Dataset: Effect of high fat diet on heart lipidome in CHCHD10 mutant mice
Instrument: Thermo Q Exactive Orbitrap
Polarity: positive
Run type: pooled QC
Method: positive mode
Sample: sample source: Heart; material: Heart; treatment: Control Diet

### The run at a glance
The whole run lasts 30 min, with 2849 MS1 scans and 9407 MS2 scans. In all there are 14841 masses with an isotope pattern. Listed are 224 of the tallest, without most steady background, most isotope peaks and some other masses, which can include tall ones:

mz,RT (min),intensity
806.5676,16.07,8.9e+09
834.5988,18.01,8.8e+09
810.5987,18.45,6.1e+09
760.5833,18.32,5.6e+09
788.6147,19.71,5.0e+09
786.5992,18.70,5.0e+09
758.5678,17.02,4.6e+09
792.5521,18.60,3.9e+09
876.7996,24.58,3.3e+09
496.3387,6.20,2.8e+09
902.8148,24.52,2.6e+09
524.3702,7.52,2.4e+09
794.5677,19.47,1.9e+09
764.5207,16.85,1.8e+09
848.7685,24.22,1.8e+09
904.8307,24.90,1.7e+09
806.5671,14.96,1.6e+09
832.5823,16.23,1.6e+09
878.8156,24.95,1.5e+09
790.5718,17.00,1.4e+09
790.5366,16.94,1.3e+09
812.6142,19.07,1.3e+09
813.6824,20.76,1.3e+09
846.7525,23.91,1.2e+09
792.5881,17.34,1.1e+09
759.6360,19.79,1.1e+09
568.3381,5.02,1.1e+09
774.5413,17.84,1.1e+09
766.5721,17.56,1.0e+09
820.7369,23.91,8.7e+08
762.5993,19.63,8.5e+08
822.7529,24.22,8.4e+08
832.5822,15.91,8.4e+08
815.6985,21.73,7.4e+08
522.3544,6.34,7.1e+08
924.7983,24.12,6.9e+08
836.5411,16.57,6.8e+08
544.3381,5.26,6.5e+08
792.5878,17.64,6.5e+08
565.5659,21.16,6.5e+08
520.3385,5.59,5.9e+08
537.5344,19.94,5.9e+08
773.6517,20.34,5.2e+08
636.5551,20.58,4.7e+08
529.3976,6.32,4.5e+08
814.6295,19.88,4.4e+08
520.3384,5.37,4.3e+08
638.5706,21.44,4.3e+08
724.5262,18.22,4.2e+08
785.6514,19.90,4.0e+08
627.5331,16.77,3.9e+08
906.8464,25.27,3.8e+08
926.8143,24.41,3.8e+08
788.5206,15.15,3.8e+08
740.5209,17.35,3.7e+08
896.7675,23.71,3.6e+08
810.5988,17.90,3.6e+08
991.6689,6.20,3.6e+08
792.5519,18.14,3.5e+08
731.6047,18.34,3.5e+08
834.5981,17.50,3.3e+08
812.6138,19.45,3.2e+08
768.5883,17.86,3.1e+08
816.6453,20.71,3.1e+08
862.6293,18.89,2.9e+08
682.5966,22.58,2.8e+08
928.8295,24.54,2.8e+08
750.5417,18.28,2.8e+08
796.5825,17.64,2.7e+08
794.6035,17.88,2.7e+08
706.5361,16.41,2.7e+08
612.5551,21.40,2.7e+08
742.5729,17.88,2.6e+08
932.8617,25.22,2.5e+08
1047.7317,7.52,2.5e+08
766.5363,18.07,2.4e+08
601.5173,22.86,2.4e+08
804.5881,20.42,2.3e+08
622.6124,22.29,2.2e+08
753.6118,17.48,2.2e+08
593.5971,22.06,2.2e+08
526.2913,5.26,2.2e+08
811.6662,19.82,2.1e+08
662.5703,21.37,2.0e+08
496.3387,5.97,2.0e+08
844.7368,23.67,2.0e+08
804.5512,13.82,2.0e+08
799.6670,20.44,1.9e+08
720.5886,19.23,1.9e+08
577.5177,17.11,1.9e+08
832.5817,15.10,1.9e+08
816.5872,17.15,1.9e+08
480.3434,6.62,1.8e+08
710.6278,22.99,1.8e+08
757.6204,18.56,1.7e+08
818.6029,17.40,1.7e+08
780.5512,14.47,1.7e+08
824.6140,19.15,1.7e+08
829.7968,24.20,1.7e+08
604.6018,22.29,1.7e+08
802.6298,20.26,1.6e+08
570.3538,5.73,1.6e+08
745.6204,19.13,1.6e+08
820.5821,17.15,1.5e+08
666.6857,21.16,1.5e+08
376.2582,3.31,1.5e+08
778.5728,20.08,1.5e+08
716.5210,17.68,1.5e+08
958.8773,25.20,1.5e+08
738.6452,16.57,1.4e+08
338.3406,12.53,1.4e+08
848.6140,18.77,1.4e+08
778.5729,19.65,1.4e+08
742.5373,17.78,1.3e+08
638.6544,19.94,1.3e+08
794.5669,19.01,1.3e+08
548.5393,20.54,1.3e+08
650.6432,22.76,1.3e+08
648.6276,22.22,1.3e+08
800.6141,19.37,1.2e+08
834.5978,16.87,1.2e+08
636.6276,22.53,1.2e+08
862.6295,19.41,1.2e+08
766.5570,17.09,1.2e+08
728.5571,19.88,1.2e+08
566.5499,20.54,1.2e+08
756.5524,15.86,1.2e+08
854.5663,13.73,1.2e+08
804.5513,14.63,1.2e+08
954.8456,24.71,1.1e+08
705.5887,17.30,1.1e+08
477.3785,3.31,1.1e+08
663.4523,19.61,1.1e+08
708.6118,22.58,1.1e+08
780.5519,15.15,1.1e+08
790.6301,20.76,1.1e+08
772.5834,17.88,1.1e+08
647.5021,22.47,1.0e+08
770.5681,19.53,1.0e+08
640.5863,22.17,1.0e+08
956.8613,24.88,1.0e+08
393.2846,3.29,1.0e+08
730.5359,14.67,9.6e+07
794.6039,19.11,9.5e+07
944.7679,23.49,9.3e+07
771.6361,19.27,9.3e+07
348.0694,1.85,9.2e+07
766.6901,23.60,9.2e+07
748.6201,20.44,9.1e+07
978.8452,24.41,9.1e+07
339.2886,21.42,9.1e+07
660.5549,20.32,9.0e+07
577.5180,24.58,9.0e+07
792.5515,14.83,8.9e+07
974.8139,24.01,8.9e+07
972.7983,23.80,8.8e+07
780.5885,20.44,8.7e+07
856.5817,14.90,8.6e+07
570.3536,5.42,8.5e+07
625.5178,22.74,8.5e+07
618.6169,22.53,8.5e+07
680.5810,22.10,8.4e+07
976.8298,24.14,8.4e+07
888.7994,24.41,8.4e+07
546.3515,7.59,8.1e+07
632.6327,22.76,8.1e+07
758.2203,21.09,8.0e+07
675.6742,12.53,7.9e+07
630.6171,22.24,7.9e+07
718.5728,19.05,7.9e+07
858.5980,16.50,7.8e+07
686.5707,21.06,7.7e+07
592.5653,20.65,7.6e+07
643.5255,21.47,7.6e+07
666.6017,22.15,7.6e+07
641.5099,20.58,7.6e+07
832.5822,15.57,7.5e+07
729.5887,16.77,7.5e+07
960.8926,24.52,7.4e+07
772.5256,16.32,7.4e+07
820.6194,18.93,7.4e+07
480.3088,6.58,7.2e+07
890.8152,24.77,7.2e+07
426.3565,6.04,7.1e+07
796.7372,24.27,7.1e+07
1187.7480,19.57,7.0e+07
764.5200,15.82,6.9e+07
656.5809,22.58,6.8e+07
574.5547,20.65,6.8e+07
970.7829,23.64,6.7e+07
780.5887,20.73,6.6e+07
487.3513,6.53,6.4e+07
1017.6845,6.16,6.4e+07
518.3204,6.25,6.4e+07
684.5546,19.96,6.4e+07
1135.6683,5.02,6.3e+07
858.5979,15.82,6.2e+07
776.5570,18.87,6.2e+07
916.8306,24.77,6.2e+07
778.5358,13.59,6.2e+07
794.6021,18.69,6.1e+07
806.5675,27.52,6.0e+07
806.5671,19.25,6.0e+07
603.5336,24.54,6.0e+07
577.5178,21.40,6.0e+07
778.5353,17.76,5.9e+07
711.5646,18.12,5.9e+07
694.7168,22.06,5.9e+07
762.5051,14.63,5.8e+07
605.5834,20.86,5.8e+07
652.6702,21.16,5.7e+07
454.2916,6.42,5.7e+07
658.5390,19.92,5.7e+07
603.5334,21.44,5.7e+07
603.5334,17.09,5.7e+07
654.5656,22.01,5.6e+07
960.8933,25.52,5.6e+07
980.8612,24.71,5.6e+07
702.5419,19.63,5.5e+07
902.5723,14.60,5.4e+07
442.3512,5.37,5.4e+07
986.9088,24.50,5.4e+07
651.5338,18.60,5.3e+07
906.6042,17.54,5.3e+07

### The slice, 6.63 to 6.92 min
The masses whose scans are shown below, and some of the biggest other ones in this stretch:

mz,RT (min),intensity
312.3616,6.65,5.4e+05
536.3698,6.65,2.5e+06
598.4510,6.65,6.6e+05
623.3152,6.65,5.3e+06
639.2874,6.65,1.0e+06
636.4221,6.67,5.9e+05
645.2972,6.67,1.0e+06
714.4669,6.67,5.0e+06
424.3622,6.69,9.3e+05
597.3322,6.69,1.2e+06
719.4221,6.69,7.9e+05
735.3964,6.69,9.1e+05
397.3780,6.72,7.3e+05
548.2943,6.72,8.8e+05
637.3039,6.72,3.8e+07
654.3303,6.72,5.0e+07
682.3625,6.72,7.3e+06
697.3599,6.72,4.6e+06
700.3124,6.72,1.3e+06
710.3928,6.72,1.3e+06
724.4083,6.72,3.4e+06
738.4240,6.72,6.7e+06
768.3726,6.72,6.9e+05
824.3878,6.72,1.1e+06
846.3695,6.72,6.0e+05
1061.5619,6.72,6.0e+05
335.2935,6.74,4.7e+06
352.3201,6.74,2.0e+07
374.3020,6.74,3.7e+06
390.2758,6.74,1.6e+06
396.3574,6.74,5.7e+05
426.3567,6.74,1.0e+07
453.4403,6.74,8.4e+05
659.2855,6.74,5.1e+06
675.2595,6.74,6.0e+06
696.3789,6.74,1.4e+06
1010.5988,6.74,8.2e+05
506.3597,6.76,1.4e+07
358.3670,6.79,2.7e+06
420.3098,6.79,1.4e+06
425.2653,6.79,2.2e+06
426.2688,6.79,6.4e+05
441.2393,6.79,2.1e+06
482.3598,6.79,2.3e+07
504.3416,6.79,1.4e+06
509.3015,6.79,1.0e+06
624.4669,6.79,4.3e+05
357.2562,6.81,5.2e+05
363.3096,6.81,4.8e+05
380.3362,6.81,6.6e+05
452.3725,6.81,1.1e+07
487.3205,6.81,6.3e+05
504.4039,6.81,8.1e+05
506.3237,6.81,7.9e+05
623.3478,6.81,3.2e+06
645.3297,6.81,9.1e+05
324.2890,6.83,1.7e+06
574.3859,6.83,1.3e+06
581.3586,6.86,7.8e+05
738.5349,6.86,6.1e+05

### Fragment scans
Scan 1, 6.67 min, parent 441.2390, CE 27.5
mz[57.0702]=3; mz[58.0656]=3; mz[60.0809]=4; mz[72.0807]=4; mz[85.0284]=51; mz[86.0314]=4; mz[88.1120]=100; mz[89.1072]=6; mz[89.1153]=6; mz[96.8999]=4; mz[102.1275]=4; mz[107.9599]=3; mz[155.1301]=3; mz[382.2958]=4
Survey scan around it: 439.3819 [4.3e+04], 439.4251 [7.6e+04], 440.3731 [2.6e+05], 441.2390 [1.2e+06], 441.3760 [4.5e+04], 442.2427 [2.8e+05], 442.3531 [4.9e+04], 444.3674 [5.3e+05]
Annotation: Composition C25H38KO4+; not identified further. Another ion of the same compound would help confirm this. Much of the strong signal is not assigned to this ion.

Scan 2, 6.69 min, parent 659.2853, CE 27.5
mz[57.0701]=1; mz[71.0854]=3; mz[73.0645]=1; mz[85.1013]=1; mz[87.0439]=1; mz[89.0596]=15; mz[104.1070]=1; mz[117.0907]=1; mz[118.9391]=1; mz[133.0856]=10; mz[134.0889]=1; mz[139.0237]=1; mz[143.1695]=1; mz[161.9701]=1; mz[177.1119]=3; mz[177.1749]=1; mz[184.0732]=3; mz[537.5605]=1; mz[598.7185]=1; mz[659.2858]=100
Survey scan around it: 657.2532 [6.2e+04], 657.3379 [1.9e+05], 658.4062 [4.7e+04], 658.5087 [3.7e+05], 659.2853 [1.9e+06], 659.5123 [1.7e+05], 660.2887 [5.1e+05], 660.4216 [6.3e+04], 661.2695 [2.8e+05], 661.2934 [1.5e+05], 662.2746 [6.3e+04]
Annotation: Tentatively CC(C)(C)c1ccc(OP2(=O)OCC3(CO2)COP(=O)(Oc2ccc(C(C)(C)C)cc2C(C)(C)C)OC3)c(C(C)(C)C)c1 (C33H50O8P2, [M+Na]+). Another ion of the same compound would help confirm this.
Peaks:
57.0701 C4H9+
71.0854 C5H11+
73.0645 C4H9O+
85.1013 C6H13+
87.0439 C4H7O2+
117.0907 C6H13O2+
659.2858 C33H50NaO8P2+ precursor

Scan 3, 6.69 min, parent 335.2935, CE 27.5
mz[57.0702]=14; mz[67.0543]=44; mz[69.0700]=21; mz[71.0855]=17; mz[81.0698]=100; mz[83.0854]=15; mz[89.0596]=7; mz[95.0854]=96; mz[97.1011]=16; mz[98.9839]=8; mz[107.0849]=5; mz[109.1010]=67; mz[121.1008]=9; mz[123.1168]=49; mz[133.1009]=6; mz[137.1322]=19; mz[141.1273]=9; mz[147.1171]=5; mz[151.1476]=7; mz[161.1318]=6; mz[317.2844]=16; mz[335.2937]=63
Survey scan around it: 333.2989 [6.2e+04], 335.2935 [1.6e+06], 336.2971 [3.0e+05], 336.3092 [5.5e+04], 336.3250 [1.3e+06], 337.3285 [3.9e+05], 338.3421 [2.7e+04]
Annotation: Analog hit: FA 20:3 | [M+H]+ | delta +28.0313 | +C2H4. That gives C22H38O2 ([M+H]+). Probably C2H4 more (chain two carbons longer, or two methyls); the site is not known. The link is tentative.
Peaks:
57.0702 C4H9+
67.0543 C5H7+
69.0700 C5H9+
81.0698 C6H9+
83.0854 C6H11+
95.0854 C7H11+
97.1011 C7H13+
107.0849 C8H11+
109.1010 C8H13+
121.1008 C9H13+
123.1168 C9H15+
133.1009 C10H13+
137.1322 C10H17+
147.1171 C11H15+
151.1476 C11H19+
161.1318 C12H17+
317.2844 C22H37O+
335.2937 C22H39O2+ precursor

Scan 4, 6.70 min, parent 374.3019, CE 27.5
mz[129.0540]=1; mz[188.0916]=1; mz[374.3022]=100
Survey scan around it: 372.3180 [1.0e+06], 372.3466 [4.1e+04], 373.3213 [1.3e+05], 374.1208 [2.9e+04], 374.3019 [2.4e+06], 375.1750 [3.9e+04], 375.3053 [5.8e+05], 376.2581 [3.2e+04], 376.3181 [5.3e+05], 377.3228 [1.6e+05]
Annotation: Composition C22H41NNaO2+; not identified further. Another ion of the same compound would help confirm this.

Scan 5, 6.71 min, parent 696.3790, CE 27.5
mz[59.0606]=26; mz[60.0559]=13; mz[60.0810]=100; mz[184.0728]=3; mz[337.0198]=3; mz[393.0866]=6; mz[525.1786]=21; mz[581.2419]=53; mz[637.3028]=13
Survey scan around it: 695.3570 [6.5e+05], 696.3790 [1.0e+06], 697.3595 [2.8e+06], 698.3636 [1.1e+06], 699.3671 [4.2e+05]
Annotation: Low-mass fragments fit 60.0810 C3H10N+, 59.0606 C2H7N2+.

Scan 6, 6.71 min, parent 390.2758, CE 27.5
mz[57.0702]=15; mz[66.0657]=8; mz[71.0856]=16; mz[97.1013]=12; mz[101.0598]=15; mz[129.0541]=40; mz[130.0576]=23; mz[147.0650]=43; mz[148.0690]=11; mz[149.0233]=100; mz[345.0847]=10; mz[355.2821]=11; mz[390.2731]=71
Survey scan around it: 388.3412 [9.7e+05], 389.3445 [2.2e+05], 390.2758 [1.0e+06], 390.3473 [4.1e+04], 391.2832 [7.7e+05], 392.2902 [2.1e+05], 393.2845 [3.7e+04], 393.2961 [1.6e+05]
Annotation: Elutes with scan 4, and together they fit one molecule, C22H41NO2, as [M+Na]+ there and [M+K]+ here. Without that clue: Low-mass fragments fit 147.0650 C6H11O4+, 129.0541 C6H9O3+, 101.0598 C5H9O2+, 97.1013 C7H13+, 71.0856 C5H11+, 57.0702 C4H9+. Formula candidates: C20H41NO4P+ 0.49.

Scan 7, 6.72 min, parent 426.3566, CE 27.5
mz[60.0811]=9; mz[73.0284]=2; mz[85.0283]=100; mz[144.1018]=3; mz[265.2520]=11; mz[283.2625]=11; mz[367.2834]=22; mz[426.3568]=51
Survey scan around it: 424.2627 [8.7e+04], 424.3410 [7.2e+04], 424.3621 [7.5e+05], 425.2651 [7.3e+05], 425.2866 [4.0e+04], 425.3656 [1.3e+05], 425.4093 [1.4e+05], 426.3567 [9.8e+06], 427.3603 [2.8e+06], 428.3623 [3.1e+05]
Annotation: Composition C25H48NO4+; not identified further.
Peaks:
60.0811 C3H10N+
85.0283 C4H5O2+
265.2520 C18H33O+
283.2625 C18H35O2+
367.2834 C22H39O4+
426.3568 C25H48NO4+ precursor

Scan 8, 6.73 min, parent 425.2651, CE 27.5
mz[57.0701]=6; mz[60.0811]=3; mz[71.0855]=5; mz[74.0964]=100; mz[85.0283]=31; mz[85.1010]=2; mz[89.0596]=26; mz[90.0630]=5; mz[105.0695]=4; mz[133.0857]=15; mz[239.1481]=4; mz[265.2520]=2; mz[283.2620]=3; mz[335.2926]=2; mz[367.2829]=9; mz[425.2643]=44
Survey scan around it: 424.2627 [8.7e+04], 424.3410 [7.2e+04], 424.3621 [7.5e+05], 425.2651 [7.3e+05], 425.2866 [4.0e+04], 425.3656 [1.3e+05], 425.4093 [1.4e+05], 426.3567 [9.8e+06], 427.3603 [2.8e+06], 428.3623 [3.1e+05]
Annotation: Elutes with scan 1, and the two masses fit one molecule, C25H38O4, as [M+K]+ there and [M+Na]+ here. That would make the ion C25H38NaO4+.

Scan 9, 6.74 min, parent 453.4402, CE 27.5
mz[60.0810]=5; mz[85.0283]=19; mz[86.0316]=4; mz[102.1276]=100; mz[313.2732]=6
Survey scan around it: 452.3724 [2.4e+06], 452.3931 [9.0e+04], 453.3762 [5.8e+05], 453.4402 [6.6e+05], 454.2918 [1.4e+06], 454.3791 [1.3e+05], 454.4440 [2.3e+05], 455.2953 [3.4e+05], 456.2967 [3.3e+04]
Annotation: Formula candidates: C28H57N2O2+ 0.82. If right, neutral C28H56N2O2, [M+H]+. Assuming C28H57N2O2+: peaks explained: 102.1276 C6H16N+, 85.0283 C4H5O2+, 60.0810 C3H10N+.

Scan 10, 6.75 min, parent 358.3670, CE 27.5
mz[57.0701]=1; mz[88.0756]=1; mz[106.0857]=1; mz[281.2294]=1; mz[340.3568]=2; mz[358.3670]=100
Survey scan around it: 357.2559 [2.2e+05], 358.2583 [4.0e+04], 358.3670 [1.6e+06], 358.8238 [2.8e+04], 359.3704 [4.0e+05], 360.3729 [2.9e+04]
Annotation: Composition C22H48NO2+; not identified further.
Peaks:
57.0701 C4H9+
88.0756 C4H10NO+
106.0857 C4H12NO2+
340.3568 C22H46NO+
358.3670 C22H48NO2+ precursor
Possible structures for C22H47NO2 [M+H]+ (probability):
Stearyldiethanolamine, CCCCCCCCCCCCCCCCCCN(CCO)CCO: 0.38
something else: 0.62

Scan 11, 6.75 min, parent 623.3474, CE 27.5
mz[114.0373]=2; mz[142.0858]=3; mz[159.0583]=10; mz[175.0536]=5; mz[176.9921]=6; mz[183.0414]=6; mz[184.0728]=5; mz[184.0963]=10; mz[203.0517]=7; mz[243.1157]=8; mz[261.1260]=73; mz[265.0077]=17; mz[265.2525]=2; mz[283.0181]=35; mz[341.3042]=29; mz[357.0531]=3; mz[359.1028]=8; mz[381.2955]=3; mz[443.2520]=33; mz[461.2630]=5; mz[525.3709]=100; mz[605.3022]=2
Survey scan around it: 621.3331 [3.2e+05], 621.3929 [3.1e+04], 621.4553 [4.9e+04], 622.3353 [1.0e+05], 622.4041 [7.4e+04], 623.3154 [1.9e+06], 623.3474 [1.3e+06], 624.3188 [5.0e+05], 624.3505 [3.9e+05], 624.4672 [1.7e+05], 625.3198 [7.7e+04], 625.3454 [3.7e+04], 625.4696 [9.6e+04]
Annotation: [M+H]+ of C29H55N2O8PS; a weak lead is CCCCCCCCC=CCCCCCCCC(=O)SCCNC(=O)CCNC(=O)C(O)C(C)(C)COP(=O)(O)O or something close to it. The spectrum may be mixed.
Peaks:
159.0583 C6H11N2OS+
183.0414 C5H12O5P+
184.0963 C9H14NO3+
203.0517 C12H11OS+
261.1260 C11H21N2O3S+
283.0181 C12H12O4PS+
341.3042 C21H41O3+
359.1028 C11H24N2O7PS+
525.3709 C29H53N2O4S+

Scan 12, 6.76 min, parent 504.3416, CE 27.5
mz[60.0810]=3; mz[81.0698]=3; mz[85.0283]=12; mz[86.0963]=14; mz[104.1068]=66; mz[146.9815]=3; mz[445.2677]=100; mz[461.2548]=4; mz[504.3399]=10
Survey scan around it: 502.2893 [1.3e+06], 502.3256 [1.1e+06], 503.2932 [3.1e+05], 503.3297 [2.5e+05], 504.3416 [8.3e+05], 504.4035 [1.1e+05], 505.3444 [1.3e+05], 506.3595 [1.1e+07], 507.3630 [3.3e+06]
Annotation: Tentatively the lipid LPC O-16:0 (C24H52NO6P, [M+Na]+).
Peaks:
85.0283 C4H5O2+
86.0963 C5H12N+
104.1068 C5H14NO+
445.2677 C21H43NaO6P+
504.3399 C24H52NNaO6P+ precursor

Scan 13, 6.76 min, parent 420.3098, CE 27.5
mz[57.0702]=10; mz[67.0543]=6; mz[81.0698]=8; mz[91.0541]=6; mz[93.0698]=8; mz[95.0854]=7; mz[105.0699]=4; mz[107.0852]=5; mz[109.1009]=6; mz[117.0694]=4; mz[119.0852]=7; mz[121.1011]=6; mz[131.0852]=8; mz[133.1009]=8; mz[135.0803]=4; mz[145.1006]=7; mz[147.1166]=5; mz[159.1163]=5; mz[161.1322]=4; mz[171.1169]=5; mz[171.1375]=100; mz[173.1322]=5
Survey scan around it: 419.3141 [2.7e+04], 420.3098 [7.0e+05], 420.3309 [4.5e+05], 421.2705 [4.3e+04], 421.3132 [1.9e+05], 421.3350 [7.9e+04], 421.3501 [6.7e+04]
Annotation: Appears at about the same time as scan 1, and the two masses fit one molecule, C25H38O4, as [M+K]+ there and [M+NH4]+ here. So this ion is probably C25H42NO4+.
Peaks:
57.0702 C4H9+
67.0543 C5H7+
81.0698 C6H9+
91.0541 C7H7+
93.0698 C7H9+
95.0854 C7H11+
105.0699 C8H9+
107.0852 C8H11+
109.1009 C8H13+
117.0694 C9H9+
119.0852 C9H11+
121.1011 C9H13+
131.0852 C10H11+
133.1009 C10H13+
135.0803 C9H11O+
145.1006 C11H13+
147.1166 C11H15+
159.1163 C12H15+
161.1322 C12H17+
171.1169 C13H15+
171.1375 C10H19O2+
173.1322 C13H17+

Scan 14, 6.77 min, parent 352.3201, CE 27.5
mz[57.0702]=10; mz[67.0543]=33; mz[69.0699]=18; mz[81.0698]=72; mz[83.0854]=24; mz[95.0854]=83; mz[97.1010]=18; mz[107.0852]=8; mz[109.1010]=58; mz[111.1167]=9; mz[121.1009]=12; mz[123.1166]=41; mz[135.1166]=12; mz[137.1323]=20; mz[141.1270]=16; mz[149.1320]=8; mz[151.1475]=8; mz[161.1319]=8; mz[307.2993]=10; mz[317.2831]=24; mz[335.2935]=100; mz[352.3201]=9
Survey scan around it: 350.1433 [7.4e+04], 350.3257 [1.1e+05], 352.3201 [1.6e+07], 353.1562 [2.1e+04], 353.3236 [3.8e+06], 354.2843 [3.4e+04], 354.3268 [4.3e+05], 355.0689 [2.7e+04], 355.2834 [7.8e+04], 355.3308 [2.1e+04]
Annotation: Comes out with scan 3, and the two masses fit one molecule, C22H38O2, as [M+H]+ there and [M+NH4]+ here. The ion is then C22H42NO2+.
Peaks:
57.0702 C4H9+
67.0543 C5H7+
69.0699 C5H9+
81.0698 C6H9+
83.0854 C6H11+
95.0854 C7H11+
97.1010 C7H13+
107.0852 C8H11+
109.1010 C8H13+
111.1167 C8H15+
121.1009 C9H13+
123.1166 C9H15+
135.1166 C10H15+
137.1323 C10H17+
141.1270 C9H17O+
149.1320 C11H17+
151.1475 C11H19+
161.1319 C12H17+
307.2993 C21H39O+
317.2831 C22H37O+
335.2935 C22H39O2+
352.3201 C22H42NO2+ precursor

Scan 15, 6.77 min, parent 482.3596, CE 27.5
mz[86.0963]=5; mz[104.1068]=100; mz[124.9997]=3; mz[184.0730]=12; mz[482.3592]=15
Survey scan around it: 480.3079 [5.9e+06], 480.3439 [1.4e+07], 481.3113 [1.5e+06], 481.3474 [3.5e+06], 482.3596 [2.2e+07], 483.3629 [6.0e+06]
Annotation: Appears at about the same time as scan 12, and together they fit one molecule, C24H52NO6P, as [M+Na]+ there and [M+H]+ here. C24H52NO6P, seen as [M+H]+: LPC O-16:0.
Peaks:
86.0963 C5H12N+
104.1068 C5H14NO+
124.9997 C2H6O4P+
482.3592 C24H53NO6P+ precursor

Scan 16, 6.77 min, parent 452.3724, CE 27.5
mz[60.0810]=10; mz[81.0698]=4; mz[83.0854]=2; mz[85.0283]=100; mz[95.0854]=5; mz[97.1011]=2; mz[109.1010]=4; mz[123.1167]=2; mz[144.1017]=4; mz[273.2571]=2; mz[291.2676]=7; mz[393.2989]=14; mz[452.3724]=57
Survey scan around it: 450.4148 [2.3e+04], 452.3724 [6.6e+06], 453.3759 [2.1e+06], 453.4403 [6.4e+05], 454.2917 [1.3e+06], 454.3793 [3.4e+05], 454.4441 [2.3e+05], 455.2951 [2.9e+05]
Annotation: CAR 20:2, C27H49NO4, [M+H]+; acylcarnitine by its class-specific fragments.
Peaks:
60.0810 C3H10N+
81.0698 C6H9+
85.0283 C4H5O2+
95.0854 C7H11+
291.2676 C20H35O+
393.2989 C24H41O4+
452.3724 C27H50NO4+ precursor

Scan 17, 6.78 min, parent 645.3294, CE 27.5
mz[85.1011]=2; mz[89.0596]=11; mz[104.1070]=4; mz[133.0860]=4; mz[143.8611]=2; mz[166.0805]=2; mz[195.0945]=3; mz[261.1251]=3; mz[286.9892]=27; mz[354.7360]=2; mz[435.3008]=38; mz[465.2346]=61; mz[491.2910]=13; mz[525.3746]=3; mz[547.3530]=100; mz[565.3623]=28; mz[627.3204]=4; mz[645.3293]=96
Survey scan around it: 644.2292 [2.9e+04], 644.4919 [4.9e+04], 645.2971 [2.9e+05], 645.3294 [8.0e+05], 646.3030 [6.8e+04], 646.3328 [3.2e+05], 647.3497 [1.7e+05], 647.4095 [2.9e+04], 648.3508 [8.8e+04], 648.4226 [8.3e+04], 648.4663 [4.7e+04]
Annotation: Appears at about the same time as scan 11, and together they fit one molecule, C29H55N2O8PS, as [M+H]+ there and [M+Na]+ here. [M+Na]+ of C29H55N2O8PS; a weak lead is CCCCCCCCC=CCCCCCCCC(=O)SCCNC(=O)CCNC(=O)C(O)C(C)(C)COP(=O)(O)O or something close to it. Another ion of the same compound would help confirm this.
Peaks:
547.3530 C29H52N2NaO4S+
565.3623 C29H54N2NaO5S+
627.3204 C29H53N2NaO7PS+
645.3293 C29H55N2NaO8PS+ precursor

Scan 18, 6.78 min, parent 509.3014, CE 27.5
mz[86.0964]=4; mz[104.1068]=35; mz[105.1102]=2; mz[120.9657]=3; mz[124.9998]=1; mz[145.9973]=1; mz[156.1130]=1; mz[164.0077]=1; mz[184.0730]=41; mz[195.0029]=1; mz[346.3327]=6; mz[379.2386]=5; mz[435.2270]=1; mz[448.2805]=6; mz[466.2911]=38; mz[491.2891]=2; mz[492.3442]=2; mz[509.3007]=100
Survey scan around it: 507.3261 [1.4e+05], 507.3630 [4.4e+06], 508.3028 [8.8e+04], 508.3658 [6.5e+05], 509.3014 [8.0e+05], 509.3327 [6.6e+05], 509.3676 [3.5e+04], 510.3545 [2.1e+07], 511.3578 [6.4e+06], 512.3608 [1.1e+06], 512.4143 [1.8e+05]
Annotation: Low-mass fragments fit 104.1068 C5H14NO+, 86.0964 C5H12N+.

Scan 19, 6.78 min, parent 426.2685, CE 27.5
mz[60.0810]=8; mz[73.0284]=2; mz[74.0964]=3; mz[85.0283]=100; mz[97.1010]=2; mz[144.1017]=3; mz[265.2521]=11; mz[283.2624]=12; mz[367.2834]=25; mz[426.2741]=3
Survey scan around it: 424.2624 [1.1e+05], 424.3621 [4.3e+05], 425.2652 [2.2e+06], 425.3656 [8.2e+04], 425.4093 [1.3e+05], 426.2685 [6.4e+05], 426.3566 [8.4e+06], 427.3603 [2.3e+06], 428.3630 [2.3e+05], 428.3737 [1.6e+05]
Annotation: Low-mass fragments fit 85.0283 C4H5O2+, 60.0810 C3H10N+. The spectrum may be mixed.

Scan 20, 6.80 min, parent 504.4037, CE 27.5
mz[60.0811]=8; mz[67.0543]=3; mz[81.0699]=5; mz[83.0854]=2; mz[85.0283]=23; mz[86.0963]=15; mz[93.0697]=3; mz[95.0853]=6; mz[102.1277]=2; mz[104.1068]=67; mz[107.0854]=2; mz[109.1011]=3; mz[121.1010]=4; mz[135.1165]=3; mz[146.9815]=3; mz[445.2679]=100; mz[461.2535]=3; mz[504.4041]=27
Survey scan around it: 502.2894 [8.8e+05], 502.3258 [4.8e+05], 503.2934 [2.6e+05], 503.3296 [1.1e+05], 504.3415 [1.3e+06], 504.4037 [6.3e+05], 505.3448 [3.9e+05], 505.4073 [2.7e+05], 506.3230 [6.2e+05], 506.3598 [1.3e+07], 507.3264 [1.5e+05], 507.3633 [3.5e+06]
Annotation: Low-mass fragments fit 104.1068 C5H14NO+, 95.0853 C7H11+, 86.0963 C5H12N+, 85.0283 C4H5O2+, 81.0699 C6H9+, 60.0811 C3H10N+. The spectrum may be mixed.

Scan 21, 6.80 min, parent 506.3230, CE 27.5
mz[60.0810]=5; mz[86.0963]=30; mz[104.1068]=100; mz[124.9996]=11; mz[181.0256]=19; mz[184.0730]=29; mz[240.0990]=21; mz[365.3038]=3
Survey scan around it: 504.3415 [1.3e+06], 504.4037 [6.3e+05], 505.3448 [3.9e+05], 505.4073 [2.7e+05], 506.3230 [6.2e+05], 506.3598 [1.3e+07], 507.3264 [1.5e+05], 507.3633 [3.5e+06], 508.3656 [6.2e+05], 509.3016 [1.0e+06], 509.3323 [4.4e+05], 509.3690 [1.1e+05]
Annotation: C25H49NO7P+; most likely C25H48NO7P as [M+H]+. No structure assigned. Class: Glycerophospholipids. The spectrum may be mixed.
Peaks:
60.0810 C3H10N+
86.0963 C5H12N+
104.1068 C5H14NO+
124.9996 C2H6O4P+
181.0256 C5H10O5P+
240.0990 C8H19NO5P+

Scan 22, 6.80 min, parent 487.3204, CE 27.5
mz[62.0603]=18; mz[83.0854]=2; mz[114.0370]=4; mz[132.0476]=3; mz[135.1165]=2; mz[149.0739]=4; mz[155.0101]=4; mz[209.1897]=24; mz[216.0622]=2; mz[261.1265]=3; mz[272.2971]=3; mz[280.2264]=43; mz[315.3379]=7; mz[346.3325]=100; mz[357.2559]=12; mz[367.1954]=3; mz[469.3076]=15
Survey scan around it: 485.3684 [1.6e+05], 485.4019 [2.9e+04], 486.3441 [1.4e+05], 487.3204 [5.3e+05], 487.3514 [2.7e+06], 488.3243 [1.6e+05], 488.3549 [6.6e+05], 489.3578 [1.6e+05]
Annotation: Low-mass fragments fit 62.0603 C2H8NO+. Formula candidates: C25H47N2O5S+ 0.19. The spectrum may be mixed.

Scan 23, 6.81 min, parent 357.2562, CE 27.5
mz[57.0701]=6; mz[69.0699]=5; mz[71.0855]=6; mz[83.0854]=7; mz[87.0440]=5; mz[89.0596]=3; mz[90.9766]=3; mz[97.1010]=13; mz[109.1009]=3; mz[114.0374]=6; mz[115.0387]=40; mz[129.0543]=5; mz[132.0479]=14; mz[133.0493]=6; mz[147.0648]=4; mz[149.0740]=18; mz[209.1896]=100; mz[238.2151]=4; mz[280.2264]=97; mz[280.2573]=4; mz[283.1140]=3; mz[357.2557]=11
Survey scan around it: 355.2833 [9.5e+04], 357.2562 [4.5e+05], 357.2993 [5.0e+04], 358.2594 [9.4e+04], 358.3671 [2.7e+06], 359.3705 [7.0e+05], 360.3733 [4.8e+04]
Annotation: Low-mass fragments fit 115.0387 C5H7O3+, 97.1010 C7H13+, 83.0854 C6H11+, 71.0855 C5H11+, 57.0701 C4H9+.

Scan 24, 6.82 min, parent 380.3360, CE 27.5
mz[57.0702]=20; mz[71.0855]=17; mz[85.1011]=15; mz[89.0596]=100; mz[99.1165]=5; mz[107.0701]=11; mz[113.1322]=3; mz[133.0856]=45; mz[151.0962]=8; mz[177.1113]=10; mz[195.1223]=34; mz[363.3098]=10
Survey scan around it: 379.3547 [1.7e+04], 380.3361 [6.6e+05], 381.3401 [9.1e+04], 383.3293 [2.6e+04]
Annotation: [M+NH4]+ of C20H42O5; probably 3,6,9,12-Tetraoxatetracosan-1-ol, CCCCCCCCCCCCOCCOCCOCCOCCO or a near isomer.
Peaks:
57.0702 C4H9+
71.0855 C5H11+
85.1011 C6H13+
99.1165 C7H15+
107.0701 C4H11O3+
151.0962 C6H15O4+
195.1223 C8H19O5+
363.3098 C20H43O5+

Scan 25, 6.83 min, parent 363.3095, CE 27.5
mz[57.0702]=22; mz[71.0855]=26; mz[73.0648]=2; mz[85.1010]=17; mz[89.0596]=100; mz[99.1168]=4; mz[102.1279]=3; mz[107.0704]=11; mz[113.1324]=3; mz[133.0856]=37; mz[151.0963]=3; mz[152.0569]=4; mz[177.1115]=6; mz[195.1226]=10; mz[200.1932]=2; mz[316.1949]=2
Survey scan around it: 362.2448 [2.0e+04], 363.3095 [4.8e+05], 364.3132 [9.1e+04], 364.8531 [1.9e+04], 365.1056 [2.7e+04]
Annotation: Appears at about the same time as scan 24, and together they fit one molecule, C20H42O5, as [M+NH4]+ there and [M+H]+ here. Formula C20H42O5, ion [M+H]+. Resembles 3,6,9,12-Tetraoxatetracosan-1-ol (CCCCCCCCCCCCOCCOCCOCCOCCO) but not peak for peak; possibly an isomer. Chain, branch and double-bond positions are not determined.
Peaks:
57.0702 C4H9+
71.0855 C5H11+
73.0648 C4H9O+
85.1010 C6H13+
99.1168 C7H15+
107.0704 C4H11O3+
113.1324 C8H17+
151.0963 C6H15O4+
195.1226 C8H19O5+

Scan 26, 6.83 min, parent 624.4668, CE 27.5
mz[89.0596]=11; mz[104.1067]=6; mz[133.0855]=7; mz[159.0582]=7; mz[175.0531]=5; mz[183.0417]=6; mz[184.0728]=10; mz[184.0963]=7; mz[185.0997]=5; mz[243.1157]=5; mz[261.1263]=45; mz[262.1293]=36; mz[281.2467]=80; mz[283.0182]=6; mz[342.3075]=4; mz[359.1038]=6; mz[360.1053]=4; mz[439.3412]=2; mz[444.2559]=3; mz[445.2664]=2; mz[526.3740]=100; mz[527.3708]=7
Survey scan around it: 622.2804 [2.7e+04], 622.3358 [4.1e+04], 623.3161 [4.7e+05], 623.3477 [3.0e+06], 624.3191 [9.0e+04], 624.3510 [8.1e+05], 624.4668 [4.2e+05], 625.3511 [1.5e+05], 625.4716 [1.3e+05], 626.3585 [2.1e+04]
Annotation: Low-mass fragments fit 133.0855 C6H13O3+, 104.1067 C5H14NO+, 89.0596 C4H9O2+. The spectrum may be mixed.

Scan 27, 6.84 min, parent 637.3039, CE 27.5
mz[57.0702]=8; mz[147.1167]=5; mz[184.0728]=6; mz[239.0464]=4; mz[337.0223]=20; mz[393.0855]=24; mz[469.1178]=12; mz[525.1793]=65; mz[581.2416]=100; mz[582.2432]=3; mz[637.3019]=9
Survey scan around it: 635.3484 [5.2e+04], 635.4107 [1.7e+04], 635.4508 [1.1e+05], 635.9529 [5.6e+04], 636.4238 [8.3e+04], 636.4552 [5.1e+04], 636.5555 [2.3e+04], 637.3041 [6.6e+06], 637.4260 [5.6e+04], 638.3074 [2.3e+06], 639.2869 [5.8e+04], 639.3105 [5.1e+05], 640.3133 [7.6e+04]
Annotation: Comes out with scan 2, and the two masses fit one molecule, C33H50O8P2, as [M+Na]+ there and [M+H]+ here. Tentatively CC(C)(C)c1ccc(OP2(=O)OCC3(CO2)COP(=O)(Oc2ccc(C(C)(C)C)cc2C(C)(C)C)OC3)c(C(C)(C)C)c1 (C33H50O8P2, [M+H]+).
Peaks:
57.0702 C4H9+
147.1167 C11H15+
337.0223 C11H15O8P2+
393.0855 C15H23O8P2+
469.1178 C21H27O8P2+
525.1793 C25H35O8P2+
581.2416 C29H43O8P2+
637.3019 C33H51O8P2+ precursor
Possible structures for C33H50O8P2 [M+H]+ (probability):
CC(C)(C)c1ccc(OP2(=O)OCC3(CO2)COP(=O)(Oc2ccc(C(C)(C)C)cc2C(C)(C)C)OC3)c(C(C)(C)C)c1: 0.65
something else: 0.35

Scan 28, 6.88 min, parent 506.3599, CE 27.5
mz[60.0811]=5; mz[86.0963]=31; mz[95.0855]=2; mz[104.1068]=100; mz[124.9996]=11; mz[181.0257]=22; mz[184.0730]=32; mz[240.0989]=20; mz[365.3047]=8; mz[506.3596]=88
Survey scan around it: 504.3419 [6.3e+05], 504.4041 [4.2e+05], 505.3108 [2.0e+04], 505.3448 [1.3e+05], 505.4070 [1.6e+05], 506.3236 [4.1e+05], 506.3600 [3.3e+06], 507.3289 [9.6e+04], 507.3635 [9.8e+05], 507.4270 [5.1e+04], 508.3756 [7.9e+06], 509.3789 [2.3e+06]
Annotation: Lipid LPC O-18:2 (C26H52NO6P, [M+H]+); chains and positions are not fixed.
Peaks:
60.0811 C3H10N+
86.0963 C5H12N+
104.1068 C5H14NO+
124.9996 C2H6O4P+
181.0257 C5H10O5P+
240.0989 C8H19NO5P+
365.3047 C23H41O3+
506.3596 C26H53NO6P+ precursor

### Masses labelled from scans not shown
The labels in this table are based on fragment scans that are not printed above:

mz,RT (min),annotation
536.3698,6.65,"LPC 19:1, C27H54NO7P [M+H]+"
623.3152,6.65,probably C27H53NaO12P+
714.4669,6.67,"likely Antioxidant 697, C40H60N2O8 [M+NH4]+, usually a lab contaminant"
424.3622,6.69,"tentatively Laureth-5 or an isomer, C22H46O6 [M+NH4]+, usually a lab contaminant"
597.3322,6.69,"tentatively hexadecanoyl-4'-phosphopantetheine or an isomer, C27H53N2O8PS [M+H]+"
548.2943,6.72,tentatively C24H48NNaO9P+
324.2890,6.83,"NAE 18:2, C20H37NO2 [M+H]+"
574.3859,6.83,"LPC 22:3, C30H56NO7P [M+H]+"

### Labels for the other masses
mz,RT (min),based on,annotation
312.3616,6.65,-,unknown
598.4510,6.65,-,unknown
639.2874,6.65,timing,probably [M+K]+ of the molecule that gives 623.3152 (C27H53O12P)
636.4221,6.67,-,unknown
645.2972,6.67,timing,probably [M+2Na-H]+ of the molecule that gives 623.3152 (C27H53O12P)
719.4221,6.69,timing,"probably [M+Na]+ of the molecule that gives 714.4669 (likely Antioxidant 697), usually a lab contaminant"
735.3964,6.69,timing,"probably [M+K]+ of the molecule that gives 714.4669 (likely Antioxidant 697), usually a lab contaminant"
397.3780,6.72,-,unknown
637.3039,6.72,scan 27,"tentatively CC(C)(C)c1ccc(OP2(=O)OCC3(CO2)COP(=O)(Oc2ccc(C(C)(C)C)cc2C(C)(C)C)OC3)c(C(C)(C)C)c1, C33H50O8P2 [M+H]+, usually a lab contaminant"
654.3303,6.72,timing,"probably [M+NH4]+ of the molecule that gives 637.3039 (C33H50O8P2), usually a lab contaminant"
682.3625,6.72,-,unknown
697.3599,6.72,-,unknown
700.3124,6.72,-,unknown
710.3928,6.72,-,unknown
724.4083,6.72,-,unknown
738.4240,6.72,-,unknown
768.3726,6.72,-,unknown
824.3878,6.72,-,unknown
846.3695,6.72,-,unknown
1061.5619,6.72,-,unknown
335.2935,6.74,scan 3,probably C22H38O2 [M+H]+
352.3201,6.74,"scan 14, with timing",probably [M+NH4]+ of the molecule that gives 335.2935 (C22H38O2)
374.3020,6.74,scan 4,probably C22H41NNaO2+
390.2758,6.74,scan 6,unknown
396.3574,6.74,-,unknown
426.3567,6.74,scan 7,C25H48NO4+
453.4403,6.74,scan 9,unknown
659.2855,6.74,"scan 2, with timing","probably [M+Na]+ of the molecule that gives 637.3039 (C33H50O8P2), usually a lab contaminant"
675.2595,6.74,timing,"probably [M+K]+ of the molecule that gives 637.3039 (C33H50O8P2), usually a lab contaminant"
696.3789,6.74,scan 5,unknown
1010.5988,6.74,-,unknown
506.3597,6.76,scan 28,"LPC O-18:2, C26H52NO6P [M+H]+"
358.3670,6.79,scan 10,C22H48NO2+
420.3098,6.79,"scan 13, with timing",probably [M+NH4]+ of the molecule that gives 425.2653 (C25H38O4)
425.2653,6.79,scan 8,"probably C25H38NaO4+, which with 420.3098 and 441.2393 fits [M+Na]+ of C25H38O4"
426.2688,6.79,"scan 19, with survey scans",probably an isotope peak of 425.2653
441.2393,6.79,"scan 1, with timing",probably [M+K]+ of the molecule that gives 425.2653 (C25H38O4)
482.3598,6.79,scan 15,"putatively LPC O-16:0, C24H52NO6P [M+H]+"
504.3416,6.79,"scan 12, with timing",probably [M+Na]+ of the molecule that gives 482.3598 (putatively LPC O-16:0)
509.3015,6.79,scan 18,unknown
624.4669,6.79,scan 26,unknown
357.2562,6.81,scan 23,unknown
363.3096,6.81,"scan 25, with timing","probably [M+H]+ of the molecule that gives 380.3362 (likely 3,6,9,12-Tetraoxatetracosan-1-ol or an isomer), usually a lab contaminant"
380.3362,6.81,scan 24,"likely 3,6,9,12-Tetraoxatetracosan-1-ol or an isomer, C20H42O5 [M+NH4]+, usually a lab contaminant"
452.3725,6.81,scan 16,"CAR 20:2, C27H49NO4 [M+H]+"
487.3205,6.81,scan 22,unknown
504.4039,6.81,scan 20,unknown
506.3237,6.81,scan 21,probably C25H48NO7P [M+H]+ (the spectrum may be mixed)
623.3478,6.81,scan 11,"tentatively CCCCCCCCC=CCCCCCCCC(=O)SCCNC(=O)CCNC(=O)C(O)C(C)(C)COP(=O)(O)O or an isomer, C29H55N2O8PS [M+H]+ (the spectrum may be mixed)"
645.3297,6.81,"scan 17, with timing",probably [M+Na]+ of the molecule that gives 623.3478 (C29H55N2O8PS)
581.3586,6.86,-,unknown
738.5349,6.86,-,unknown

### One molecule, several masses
- At 6.65 min, 3 masses probably come from one molecule, C27H53O12P: 623.3152 [M+Na]+, 639.2874 [M+K]+ and 645.2972 [M+2Na-H]+.
- At 6.67 min, 3 masses probably come from one molecule, likely Antioxidant 697 (C40H60N2O8), usually a lab contaminant: 714.4669 [M+NH4]+, 719.4221 [M+Na]+ and 735.3964 [M+K]+.
- At 6.72 min, 4 masses probably come from one molecule, tentatively CC(C)(C)c1ccc(OP2(=O)OCC3(CO2)COP(=O)(Oc2ccc(C(C)(C)C)cc2C(C)(C)C)OC3)c(C(C)(C)C)c1 (C33H50O8P2), usually a lab contaminant: 637.3039 [M+H]+, 659.2855 [M+Na]+, 654.3303 [M+NH4]+ and 675.2595 [M+K]+.
- At 6.74 min, 2 masses probably come from one molecule, C22H38O2: 335.2935 [M+H]+ and 352.3201 [M+NH4]+.
- At 6.79 min, 2 masses probably come from one molecule, putatively LPC O-16:0 (C24H52NO6P): 482.3598 [M+H]+ and 504.3416 [M+Na]+.
- At 6.79 min, 3 masses probably come from one molecule, C25H38O4: 425.2653 [M+Na]+, 420.3098 [M+NH4]+ and 441.2393 [M+K]+.
- At 6.81 min, 2 masses probably come from one molecule, likely 3,6,9,12-Tetraoxatetracosan-1-ol or an isomer (C20H42O5), usually a lab contaminant: 380.3362 [M+NH4]+ and 363.3096 [M+H]+.
- At 6.81 min, 2 masses probably come from one molecule, tentatively CCCCCCCCC=CCCCCCCCC(=O)SCCNC(=O)CCNC(=O)C(O)C(C)(C)COP(=O)(O)O or an isomer (C29H55N2O8PS): 623.3478 [M+H]+ and 645.3297 [M+Na]+.